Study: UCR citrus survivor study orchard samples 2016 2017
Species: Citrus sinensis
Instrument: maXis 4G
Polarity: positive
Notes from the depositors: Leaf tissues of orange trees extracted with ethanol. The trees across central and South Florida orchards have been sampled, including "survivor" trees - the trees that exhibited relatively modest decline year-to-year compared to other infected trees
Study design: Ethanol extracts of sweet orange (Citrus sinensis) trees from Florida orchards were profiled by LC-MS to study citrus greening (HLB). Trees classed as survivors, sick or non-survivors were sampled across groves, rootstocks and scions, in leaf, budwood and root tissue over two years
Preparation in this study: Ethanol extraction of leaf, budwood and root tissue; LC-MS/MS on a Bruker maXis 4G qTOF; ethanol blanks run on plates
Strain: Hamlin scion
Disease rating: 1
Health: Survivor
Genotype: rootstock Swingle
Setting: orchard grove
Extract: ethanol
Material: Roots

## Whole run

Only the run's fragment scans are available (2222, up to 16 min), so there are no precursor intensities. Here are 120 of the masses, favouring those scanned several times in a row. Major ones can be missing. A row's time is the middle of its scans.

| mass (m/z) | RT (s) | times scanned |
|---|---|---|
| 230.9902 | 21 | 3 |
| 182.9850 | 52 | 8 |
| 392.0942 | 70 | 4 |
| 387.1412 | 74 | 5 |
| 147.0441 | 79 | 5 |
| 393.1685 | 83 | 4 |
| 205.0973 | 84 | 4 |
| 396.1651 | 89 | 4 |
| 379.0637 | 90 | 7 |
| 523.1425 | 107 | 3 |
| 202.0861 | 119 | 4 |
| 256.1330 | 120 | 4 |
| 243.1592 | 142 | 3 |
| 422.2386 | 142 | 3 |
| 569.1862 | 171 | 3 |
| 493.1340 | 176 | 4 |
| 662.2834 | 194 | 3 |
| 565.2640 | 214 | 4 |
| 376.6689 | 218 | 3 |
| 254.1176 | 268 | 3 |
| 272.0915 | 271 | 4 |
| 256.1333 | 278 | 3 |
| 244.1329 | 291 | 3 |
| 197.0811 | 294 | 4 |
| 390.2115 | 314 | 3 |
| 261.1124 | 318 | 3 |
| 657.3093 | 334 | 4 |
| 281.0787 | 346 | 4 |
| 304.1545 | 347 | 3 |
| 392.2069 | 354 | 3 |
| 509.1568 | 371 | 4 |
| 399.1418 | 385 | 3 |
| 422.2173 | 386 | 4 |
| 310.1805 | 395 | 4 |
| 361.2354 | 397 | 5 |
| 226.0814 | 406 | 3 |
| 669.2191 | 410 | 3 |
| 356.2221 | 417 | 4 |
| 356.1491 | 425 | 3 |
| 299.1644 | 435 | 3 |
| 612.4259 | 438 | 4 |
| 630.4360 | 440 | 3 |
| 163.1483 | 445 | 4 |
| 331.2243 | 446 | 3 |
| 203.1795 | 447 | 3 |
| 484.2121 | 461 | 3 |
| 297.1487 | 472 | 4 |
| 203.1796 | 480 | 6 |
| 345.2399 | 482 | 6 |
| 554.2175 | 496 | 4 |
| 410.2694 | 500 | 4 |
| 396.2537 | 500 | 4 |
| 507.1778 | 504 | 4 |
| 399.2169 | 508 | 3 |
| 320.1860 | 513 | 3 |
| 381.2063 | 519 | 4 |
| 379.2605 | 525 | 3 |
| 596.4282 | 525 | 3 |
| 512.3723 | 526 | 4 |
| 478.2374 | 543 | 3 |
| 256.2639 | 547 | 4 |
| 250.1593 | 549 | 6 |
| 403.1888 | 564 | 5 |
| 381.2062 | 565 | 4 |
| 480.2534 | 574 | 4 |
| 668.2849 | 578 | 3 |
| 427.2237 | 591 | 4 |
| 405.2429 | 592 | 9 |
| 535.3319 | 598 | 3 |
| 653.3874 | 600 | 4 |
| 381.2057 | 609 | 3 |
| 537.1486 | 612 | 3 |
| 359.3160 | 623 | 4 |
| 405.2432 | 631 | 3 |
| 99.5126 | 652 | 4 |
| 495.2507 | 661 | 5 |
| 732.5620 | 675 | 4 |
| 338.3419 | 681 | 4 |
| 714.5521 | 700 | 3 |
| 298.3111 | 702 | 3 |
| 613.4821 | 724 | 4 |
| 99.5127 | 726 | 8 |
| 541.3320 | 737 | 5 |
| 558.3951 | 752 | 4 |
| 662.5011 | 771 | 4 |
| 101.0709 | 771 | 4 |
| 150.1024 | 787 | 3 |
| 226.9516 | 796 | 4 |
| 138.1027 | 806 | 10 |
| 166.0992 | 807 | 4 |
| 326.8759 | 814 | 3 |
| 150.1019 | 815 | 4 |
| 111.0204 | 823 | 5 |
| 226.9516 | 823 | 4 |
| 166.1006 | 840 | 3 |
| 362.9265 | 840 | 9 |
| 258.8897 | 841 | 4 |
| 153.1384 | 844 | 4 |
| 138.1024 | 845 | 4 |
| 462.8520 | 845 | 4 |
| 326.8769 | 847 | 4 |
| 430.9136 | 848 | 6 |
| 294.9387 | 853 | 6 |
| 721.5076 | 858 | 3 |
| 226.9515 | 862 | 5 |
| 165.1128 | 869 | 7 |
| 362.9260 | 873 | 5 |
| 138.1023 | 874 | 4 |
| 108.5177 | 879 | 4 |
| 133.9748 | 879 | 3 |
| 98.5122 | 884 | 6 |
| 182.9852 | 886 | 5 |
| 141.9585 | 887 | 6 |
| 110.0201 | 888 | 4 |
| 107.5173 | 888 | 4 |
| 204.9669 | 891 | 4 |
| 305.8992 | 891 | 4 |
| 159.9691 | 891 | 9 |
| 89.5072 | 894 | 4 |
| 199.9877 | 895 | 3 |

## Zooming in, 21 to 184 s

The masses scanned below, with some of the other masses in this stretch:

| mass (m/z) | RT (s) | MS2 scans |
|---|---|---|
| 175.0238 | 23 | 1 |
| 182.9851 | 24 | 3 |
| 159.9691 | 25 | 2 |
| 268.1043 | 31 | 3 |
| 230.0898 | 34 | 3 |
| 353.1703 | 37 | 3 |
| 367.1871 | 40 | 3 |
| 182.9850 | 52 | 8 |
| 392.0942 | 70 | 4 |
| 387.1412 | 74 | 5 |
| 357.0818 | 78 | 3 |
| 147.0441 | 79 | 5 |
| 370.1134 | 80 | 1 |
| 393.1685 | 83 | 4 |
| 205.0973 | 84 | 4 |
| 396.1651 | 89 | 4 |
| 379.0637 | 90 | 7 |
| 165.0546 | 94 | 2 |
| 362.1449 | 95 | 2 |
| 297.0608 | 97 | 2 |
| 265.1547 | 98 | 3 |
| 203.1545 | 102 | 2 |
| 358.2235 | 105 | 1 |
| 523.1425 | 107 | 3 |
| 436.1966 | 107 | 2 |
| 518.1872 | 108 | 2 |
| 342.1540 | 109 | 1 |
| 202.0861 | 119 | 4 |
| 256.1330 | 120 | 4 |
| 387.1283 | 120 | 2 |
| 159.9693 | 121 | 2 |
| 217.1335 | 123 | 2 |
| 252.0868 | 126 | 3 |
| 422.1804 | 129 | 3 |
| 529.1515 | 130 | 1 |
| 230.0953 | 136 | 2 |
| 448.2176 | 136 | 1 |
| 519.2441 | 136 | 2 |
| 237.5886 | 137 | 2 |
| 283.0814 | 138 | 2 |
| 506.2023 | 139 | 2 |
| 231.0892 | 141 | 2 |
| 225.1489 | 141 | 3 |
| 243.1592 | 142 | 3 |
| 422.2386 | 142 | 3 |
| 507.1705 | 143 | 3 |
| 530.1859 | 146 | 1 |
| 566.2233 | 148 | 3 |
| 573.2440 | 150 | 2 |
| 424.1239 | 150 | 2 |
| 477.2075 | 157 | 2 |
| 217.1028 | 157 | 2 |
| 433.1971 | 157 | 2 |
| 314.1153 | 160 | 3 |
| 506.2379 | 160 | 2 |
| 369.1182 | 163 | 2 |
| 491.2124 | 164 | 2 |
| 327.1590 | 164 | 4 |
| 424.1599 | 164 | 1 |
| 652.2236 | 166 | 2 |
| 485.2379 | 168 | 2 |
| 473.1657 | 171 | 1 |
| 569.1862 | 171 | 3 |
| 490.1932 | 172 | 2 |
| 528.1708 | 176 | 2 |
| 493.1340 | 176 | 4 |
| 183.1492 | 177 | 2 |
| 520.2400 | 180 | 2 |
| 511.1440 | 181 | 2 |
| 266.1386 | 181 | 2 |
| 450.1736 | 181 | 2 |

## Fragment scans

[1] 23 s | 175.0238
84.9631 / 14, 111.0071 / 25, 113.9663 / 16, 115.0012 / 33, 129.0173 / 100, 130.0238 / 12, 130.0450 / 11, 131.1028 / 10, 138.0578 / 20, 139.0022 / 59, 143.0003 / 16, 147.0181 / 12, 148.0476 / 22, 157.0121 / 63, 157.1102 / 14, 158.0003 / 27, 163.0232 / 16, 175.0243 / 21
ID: C6H7O6+; most likely C6H6O6 as [M+H]+. No structure assigned.
Peaks:
- 111.0071 C5H3O3+ loss of CH2O2 + H2O
- 115.0012 C4H3O4+ loss of C2H4O2
- 129.0173 C5H5O4+ loss of CH2O2
- 157.0121 C6H5O5+ loss of H2O
- 175.0243 C6H7O6+ precursor
Ranked candidates for C6H8O7 [M+H-H2O]+:
- 0.17 Citric acid, O=C(O)CC(O)(CC(=O)O)C(=O)O
- 0.83 something else

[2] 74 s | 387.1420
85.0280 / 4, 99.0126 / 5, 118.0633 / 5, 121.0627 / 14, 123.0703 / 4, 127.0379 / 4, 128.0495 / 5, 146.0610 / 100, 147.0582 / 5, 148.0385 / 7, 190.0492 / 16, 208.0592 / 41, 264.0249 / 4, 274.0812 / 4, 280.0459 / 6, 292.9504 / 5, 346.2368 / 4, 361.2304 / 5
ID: C16H23N2O9+; most likely C16H19NO9 as [M+NH4]+. No structure assigned. This scan alone may not settle the call.
Peaks:
- 85.0280 C4H5O2+
- 127.0379 C6H7O3+
- 128.0495 C9H6N+
- 146.0610 C9H8NO+
- 148.0385 C8H6NO2+
- 190.0492 C10H8NO3+
- 208.0592 C10H10NO4+
Ranked candidates for C16H19NO9 [M+NH4]+:
- 0.21 O=C(O)CC1(OC2OC(CO)C(O)C(O)C2O)C(=O)Nc2ccccc21
- 0.13 O=C(O)CC1(O)C(=O)N(C2OC(CO)C(O)C(O)C2O)c2ccccc21
- 0.06 O=C(O)C1=CC(O)c2cccc(OC3OC(CO)C(O)C(O)C3O)c2N1
- 0.60 something else

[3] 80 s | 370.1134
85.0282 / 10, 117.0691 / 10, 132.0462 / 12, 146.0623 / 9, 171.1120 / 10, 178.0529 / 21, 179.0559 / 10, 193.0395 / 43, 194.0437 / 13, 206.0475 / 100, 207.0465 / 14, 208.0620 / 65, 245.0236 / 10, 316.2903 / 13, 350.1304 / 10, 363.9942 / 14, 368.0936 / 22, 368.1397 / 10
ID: Best ion formula, uncertain: C16H20NO9+. This scan alone may not settle the call. Much of the strong signal is not assigned to this ion.

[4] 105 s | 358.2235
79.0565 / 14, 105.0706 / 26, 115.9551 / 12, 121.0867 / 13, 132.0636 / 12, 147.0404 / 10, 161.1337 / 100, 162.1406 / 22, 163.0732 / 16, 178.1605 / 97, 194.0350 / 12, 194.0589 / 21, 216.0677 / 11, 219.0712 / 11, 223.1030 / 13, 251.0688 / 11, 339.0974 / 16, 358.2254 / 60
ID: Losses from the precursor: C6H12O6 to 178.1605. Low-mass fragments fit 105.0706 C8H9+.

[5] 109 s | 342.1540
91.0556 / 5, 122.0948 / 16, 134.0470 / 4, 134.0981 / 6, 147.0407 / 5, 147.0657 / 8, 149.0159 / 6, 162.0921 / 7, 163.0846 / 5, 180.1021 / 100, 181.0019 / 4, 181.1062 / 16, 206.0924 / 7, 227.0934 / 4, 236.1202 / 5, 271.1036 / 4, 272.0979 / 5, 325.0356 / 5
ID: Composition C16H24NO7+; not identified further. This scan alone may not settle the call.
Peaks:
- 91.0556 C7H7+
- 147.0657 C6H11O4+
- 162.0921 C10H12NO+
- 180.1021 C10H14NO2+

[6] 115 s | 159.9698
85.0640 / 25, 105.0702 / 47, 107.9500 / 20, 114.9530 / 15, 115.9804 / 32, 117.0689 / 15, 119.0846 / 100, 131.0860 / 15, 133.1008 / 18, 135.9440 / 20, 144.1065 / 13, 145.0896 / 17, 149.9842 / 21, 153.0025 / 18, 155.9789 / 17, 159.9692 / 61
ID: Losses from the precursor: CO2 to 115.9804.

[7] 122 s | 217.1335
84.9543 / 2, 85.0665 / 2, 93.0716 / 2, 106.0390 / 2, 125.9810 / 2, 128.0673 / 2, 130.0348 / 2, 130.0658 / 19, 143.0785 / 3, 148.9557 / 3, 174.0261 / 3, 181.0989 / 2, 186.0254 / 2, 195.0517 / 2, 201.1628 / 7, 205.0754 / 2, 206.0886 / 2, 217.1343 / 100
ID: Best ion formula, uncertain: C13H17N2O+.

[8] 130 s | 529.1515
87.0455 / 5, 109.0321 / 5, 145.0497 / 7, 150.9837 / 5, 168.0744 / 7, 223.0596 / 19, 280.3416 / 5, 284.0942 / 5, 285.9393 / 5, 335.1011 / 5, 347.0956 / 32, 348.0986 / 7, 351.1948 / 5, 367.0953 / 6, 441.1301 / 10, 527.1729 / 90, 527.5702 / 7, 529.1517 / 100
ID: Best ion formula, uncertain: C21H30NaO14+. This scan alone may not settle the call.

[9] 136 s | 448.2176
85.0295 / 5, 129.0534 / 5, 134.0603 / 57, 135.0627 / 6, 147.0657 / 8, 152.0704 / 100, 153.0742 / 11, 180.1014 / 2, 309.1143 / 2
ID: Composition C20H34NO10+; not identified further. Class: Organooxygen compounds. This scan alone may not settle the call.
Peaks:
- 85.0295 C4H5O2+
- 129.0534 C6H9O3+
- 147.0657 C6H11O4+
- 152.0704 C8H10NO2+

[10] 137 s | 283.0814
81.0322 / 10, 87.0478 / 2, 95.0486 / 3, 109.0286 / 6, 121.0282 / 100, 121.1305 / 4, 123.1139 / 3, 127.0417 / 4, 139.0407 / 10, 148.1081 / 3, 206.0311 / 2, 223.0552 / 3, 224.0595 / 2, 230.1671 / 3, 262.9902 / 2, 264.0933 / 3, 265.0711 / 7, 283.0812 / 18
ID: C13H15O7+; most likely C13H16O8 as [M+H-H2O]+. No structure assigned. This scan alone may not settle the call.
Peaks:
- 81.0322 C5H5O+
- 109.0286 C6H5O2+
- 121.0282 C7H5O2+
- 265.0711 C13H13O6+ loss of H2O
- 283.0812 C13H15O7+ precursor

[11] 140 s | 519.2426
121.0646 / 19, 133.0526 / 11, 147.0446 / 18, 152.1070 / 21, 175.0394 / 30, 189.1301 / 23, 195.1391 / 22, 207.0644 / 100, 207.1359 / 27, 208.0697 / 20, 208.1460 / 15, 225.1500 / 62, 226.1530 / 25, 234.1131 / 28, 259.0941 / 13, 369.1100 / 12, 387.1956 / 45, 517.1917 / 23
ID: Best ion formula, uncertain: C24H39O12+. This scan alone may not settle the call.
Peaks:
- 121.0646 C8H9O+
- 147.0446 C9H7O2+
- 175.0394 C10H7O3+
- 195.1391 C12H19O2+
- 207.0644 C11H11O4+
- 225.1500 C13H21O3+

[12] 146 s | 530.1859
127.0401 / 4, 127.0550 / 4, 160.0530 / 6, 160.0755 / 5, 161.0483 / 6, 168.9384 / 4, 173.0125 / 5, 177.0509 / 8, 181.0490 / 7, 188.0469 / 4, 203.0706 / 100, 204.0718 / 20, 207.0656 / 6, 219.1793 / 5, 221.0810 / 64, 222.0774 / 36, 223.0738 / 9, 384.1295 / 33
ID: Best ion formula, uncertain: C23H32NO13+.
Peaks:
- 127.0401 C6H7O3+
- 127.0550 C10H7+
- 160.0755 C10H10NO+
- 181.0490 C9H9O4+
- 203.0706 C12H11O3+
- 207.0656 C11H11O4+
- 221.0810 C12H13O4+
- 222.0774 C11H12NO4+
- 223.0738 C15H11O2+
- 384.1295 C17H22NO9+

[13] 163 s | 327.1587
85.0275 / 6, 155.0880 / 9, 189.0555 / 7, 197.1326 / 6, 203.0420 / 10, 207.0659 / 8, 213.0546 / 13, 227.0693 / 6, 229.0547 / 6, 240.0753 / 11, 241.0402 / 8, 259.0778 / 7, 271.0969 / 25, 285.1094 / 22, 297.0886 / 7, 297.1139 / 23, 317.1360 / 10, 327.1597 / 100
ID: Composition C20H23O4+; not identified further.

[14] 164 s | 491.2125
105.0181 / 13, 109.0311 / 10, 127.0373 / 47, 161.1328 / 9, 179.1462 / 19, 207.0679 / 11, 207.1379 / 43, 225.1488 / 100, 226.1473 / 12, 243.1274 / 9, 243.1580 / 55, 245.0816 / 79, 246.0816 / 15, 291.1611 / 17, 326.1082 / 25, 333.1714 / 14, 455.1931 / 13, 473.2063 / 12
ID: Best ion formula, uncertain: C22H35O12+.
Peaks:
- 105.0181 C3H5O4+
- 161.1328 C12H17+
- 207.1379 C13H19O2+
- 225.1488 C13H21O3+
- 243.1580 C13H23O4+
- 245.0816 C14H13O4+
- 291.1611 C17H23O4+
- 333.1714 C19H25O5+
- 455.1931 C22H31O10+ loss of 2 H2O

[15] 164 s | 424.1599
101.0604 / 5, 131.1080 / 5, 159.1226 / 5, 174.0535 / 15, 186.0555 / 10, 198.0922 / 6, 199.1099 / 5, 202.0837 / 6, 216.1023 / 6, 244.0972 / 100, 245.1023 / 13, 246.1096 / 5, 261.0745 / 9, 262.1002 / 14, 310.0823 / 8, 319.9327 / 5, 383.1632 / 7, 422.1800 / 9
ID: C20H26NO9+; most likely C20H25NO9 as [M+H]+. No structure assigned. This scan alone may not settle the call.
Peaks:
- 101.0604 C5H9O2+
- 131.1080 C7H15O2+
- 174.0535 C10H8NO2+
- 186.0555 C11H8NO2+
- 198.0922 C13H12NO+
- 216.1023 C13H14NO2+
- 244.0972 C14H14NO3+
- 261.0745 C14H13O5+

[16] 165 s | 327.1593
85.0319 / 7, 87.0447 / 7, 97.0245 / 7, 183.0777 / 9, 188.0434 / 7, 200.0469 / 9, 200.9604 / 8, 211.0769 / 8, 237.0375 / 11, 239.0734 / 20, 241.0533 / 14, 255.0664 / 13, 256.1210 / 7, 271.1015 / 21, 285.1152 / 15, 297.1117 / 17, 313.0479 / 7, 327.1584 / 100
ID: Best ion formula, uncertain: C20H23O4+.

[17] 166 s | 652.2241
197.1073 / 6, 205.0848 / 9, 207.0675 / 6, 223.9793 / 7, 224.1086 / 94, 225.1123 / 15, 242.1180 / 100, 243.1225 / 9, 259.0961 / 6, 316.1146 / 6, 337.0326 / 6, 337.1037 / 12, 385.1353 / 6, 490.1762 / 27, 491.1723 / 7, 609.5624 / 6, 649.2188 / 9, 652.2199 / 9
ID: Best ion formula, uncertain: C30H38NO15+.
Peaks:
- 205.0848 C12H13O3+
- 224.1086 C15H14NO+
- 242.1180 C15H16NO2+
- 259.0961 C15H15O4+
- 385.1353 C14H25O12+
- 652.2199 C30H38NO15+ precursor

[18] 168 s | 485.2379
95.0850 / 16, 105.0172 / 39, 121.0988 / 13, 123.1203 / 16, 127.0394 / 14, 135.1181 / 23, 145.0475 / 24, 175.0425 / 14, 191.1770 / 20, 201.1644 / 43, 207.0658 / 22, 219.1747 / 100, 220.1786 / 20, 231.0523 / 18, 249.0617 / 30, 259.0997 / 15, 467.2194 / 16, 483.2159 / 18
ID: Best ion formula, uncertain: C24H37O10+.
Peaks:
- 95.0850 C7H11+
- 105.0172 C3H5O4+
- 127.0394 C6H7O3+
- 135.1181 C10H15+
- 201.1644 C15H21+
- 207.0658 C11H11O4+
- 219.1747 C15H23O+
- 249.0617 C9H13O8+

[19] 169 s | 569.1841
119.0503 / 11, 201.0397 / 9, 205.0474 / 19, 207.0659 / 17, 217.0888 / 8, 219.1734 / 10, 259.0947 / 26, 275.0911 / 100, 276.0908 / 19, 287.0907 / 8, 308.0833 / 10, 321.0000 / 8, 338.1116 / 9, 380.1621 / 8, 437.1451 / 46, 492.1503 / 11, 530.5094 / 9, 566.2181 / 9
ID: Best ion formula, uncertain: C26H33O14+.
Peaks:
- 119.0503 C8H7O+
- 201.0397 C8H9O6+
- 207.0659 C11H11O4+
- 219.1734 C15H23O+
- 259.0947 C15H15O4+
- 275.0911 C15H15O5+
- 287.0907 C16H15O5+
- 437.1451 C21H25O10+

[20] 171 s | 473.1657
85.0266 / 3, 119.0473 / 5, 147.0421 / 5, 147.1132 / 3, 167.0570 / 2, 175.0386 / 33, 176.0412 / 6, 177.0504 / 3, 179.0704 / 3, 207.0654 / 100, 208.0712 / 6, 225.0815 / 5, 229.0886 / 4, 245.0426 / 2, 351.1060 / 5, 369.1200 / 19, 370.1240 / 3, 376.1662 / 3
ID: [M+H]+ of C21H28O12; a weak lead is COc1cc(C=CC(=O)OCC2OC(OC(C)(C)C(=O)O)C(O)C(O)C2O)cc(OC)c1O or something close to it. Class: Cinnamic acids and derivatives.
Peaks:
- 175.0386 C10H7O3+
- 207.0654 C11H11O4+
- 351.1060 C17H19O8+
- 369.1200 C17H21O9+

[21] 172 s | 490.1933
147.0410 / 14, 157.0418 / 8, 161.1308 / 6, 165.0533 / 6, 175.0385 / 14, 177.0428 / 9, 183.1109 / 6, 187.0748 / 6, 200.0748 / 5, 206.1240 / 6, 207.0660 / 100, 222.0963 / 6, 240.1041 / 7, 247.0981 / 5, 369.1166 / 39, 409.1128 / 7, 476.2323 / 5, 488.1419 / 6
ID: Comes out with scan 20, and together they fit one molecule, C21H28O12, as [M+H]+ there and [M+NH4]+ here. That would make the ion C21H32NO12+.
Peaks:
- 165.0533 C9H9O3+
- 175.0385 C10H7O3+
- 187.0748 C12H11O2+
- 200.0748 C5H14NO7+
- 207.0660 C11H11O4+
- 222.0963 C8H16NO6+
- 240.1041 C15H14NO2+
- 247.0981 C14H15O4+
- 369.1166 C17H21O9+
- 409.1128 C19H21O10+
Ranked candidates for C21H28O12 [M+NH4]+:
- 0.37 COc1cc(C=CC(=O)OCC2OC(OC(C)(C)C(=O)O)C(O)C(O)C2O)cc(OC)c1O
- 0.63 something else

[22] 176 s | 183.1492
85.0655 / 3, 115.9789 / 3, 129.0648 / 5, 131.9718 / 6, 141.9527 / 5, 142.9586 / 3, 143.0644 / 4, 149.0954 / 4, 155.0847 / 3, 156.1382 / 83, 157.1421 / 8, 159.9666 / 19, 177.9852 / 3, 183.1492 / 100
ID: C10H19N2O+; most likely C10H18N2O as [M+H]+. No structure assigned. This scan alone may not settle the call.
Peaks:
- 156.1382 C9H18NO+ loss of HCN
- 183.1492 C10H19N2O+ precursor

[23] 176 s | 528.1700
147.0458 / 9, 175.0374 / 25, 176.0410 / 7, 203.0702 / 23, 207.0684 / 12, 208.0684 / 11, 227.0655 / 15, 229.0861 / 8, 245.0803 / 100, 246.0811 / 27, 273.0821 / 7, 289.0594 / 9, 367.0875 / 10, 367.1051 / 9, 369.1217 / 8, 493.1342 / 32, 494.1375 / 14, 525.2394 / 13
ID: Best ion formula, uncertain: C23H30NO13+.
Peaks:
- 175.0374 C10H7O3+
- 203.0702 C12H11O3+
- 229.0861 C14H13O3+
- 245.0803 C14H13O4+
- 273.0821 C8H17O10+
- 367.0875 C13H19O12+
- 493.1342 C23H25O12+ loss of H2O + NH3

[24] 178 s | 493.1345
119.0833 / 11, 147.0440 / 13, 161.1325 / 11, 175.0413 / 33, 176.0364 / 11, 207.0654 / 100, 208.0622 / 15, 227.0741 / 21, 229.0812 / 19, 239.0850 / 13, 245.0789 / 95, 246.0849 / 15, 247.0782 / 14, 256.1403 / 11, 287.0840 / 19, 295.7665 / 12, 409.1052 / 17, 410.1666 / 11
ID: Best ion formula, uncertain: C23H25O12+. This scan alone may not settle the call.
Peaks:
- 147.0440 C9H7O2+
- 161.1325 C12H17+
- 207.0654 C11H11O4+
- 239.0850 C19H11+
- 245.0789 C14H13O4+

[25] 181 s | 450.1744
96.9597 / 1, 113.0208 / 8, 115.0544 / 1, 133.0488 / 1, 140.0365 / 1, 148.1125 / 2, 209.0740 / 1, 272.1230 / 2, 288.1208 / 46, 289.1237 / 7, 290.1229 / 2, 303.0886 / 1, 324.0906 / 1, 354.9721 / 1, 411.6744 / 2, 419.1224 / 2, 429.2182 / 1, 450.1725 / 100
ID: C20H29NNaO9+; most likely C20H29NO9 as [M+Na]+. No structure assigned.
Peaks:
- 113.0208 C3H6NaO3+
- 288.1208 C14H19NNaO4+
- 450.1725 C20H29NNaO9+ precursor

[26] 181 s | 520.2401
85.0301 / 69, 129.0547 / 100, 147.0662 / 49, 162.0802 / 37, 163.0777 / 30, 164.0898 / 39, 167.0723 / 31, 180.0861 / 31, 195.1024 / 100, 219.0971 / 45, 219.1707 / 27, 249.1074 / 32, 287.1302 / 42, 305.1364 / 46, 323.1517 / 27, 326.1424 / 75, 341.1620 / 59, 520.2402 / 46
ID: Composition C23H38NO12+; not identified further. This scan alone may not settle the call.
Peaks:
- 129.0547 C6H9O3+
- 147.0662 C6H11O4+
- 180.0861 C6H14NO5+
- 195.1024 C11H15O3+
- 326.1424 C12H24NO9+
- 520.2402 C23H38NO12+ precursor

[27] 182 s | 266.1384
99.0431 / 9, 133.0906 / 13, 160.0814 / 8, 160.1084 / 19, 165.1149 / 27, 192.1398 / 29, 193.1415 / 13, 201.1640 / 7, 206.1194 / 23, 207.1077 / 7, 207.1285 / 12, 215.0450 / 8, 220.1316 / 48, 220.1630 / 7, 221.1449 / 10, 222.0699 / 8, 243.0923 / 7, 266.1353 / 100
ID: Losses from the precursor: CH2O2 to 220.1316, C2H2O3 to 192.1398. Tentative formulas, best first: C14H20NO4+ 0.64. Top candidate: [M+H]+ of C14H19NO4. If C14H20NO4+: fragment formulas: 220.1316 C13H18NO2+, 192.1398 C12H18NO+, 99.0431 C5H7O2+.

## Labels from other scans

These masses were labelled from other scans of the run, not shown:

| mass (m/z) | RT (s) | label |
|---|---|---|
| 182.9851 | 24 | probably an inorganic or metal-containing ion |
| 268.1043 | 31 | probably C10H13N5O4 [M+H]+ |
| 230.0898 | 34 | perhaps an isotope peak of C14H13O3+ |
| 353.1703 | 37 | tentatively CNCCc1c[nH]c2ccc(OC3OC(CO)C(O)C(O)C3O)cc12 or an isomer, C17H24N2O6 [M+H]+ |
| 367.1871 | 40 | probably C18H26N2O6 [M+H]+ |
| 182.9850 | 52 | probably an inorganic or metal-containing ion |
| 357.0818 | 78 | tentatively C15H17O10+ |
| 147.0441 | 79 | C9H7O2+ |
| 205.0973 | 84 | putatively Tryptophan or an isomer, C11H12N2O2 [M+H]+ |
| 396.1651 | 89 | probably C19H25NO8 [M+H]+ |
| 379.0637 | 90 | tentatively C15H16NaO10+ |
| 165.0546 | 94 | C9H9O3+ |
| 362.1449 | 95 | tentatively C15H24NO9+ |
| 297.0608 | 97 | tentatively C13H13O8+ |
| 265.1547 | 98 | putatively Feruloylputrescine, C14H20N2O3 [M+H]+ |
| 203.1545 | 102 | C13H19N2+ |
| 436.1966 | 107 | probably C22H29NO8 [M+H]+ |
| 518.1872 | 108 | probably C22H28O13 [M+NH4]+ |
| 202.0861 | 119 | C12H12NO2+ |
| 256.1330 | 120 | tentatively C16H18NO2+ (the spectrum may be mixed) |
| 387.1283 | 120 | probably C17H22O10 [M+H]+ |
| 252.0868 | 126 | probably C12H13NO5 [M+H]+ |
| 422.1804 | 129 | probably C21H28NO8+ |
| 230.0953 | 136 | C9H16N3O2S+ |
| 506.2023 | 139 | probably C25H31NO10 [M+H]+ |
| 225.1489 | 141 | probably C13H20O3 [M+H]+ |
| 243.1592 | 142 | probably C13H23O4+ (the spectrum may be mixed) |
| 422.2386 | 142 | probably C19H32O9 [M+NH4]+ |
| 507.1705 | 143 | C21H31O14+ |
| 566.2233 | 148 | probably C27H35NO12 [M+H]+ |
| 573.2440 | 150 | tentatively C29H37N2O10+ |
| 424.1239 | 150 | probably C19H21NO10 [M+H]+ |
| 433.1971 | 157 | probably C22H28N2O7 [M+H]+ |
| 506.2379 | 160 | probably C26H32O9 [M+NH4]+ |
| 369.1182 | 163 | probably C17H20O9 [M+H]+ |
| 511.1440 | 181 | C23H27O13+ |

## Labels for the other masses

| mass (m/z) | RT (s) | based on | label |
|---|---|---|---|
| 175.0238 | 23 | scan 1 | probably C6H6O6 [M+H]+ |
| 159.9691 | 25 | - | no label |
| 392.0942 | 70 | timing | probably [M+Na]+ of the molecule that gives 387.1412 (C16H19NO9) |
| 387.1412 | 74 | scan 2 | probably C16H19NO9 [M+NH4]+ |
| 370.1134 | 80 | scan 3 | tentatively C16H20NO9+ (the spectrum may be mixed) |
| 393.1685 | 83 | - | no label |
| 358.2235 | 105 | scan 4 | no label |
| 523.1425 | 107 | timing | probably [M+Na]+ of the molecule that gives 518.1872 (C22H28O13) |
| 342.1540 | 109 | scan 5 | probably C16H24NO7+ |
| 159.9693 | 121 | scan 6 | no label |
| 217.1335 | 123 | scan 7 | tentatively C13H17N2O+ |
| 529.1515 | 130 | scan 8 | tentatively C21H30NaO14+ |
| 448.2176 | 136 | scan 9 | probably C20H34NO10+ |
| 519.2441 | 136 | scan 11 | tentatively C24H39O12+ |
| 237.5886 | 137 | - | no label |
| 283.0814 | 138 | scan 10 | probably C13H16O8 [M+H-H2O]+ |
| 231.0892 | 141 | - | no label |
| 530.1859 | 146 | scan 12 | tentatively C23H32NO13+ |
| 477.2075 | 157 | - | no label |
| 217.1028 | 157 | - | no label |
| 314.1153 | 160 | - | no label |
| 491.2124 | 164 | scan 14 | tentatively C22H35O12+ |
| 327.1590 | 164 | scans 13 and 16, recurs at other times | probably C20H23O4+ (perhaps background, or a peak's tail) |
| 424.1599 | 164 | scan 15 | probably C20H25NO9 [M+H]+ |
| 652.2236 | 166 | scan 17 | tentatively C30H38NO15+ |
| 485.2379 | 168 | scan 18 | tentatively C24H37O10+ |
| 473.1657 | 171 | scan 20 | tentatively COc1cc(C=CC(=O)OCC2OC(OC(C)(C)C(=O)O)C(O)C(O)C2O)cc(OC)c1O or an isomer, C21H28O12 [M+H]+ |
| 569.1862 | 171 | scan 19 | tentatively C26H33O14+ |
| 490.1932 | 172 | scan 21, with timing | probably [M+NH4]+ of the molecule that gives 473.1657 (C21H28O12) |
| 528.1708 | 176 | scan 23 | tentatively C23H30NO13+ |
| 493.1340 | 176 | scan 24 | tentatively C23H25O12+ |
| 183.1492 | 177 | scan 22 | probably C10H18N2O [M+H]+ |
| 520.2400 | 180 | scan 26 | probably C23H38NO12+ |
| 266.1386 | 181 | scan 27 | no label |
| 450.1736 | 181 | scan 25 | probably C20H29NO9 [M+Na]+ |

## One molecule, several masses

- At 74 s, 2 masses probably come from one molecule, C16H19NO9: 387.1412 [M+NH4]+ and 392.0942 [M+Na]+.
- At 108 s, 2 masses probably come from one molecule, C22H28O13: 518.1872 [M+NH4]+ and 523.1425 [M+Na]+.
- At 171 s, 2 masses probably come from one molecule, tentatively COc1cc(C=CC(=O)OCC2OC(OC(C)(C)C(=O)O)C(O)C(O)C2O)cc(OC)c1O or an isomer (C21H28O12): 473.1657 [M+H]+ and 490.1932 [M+NH4]+.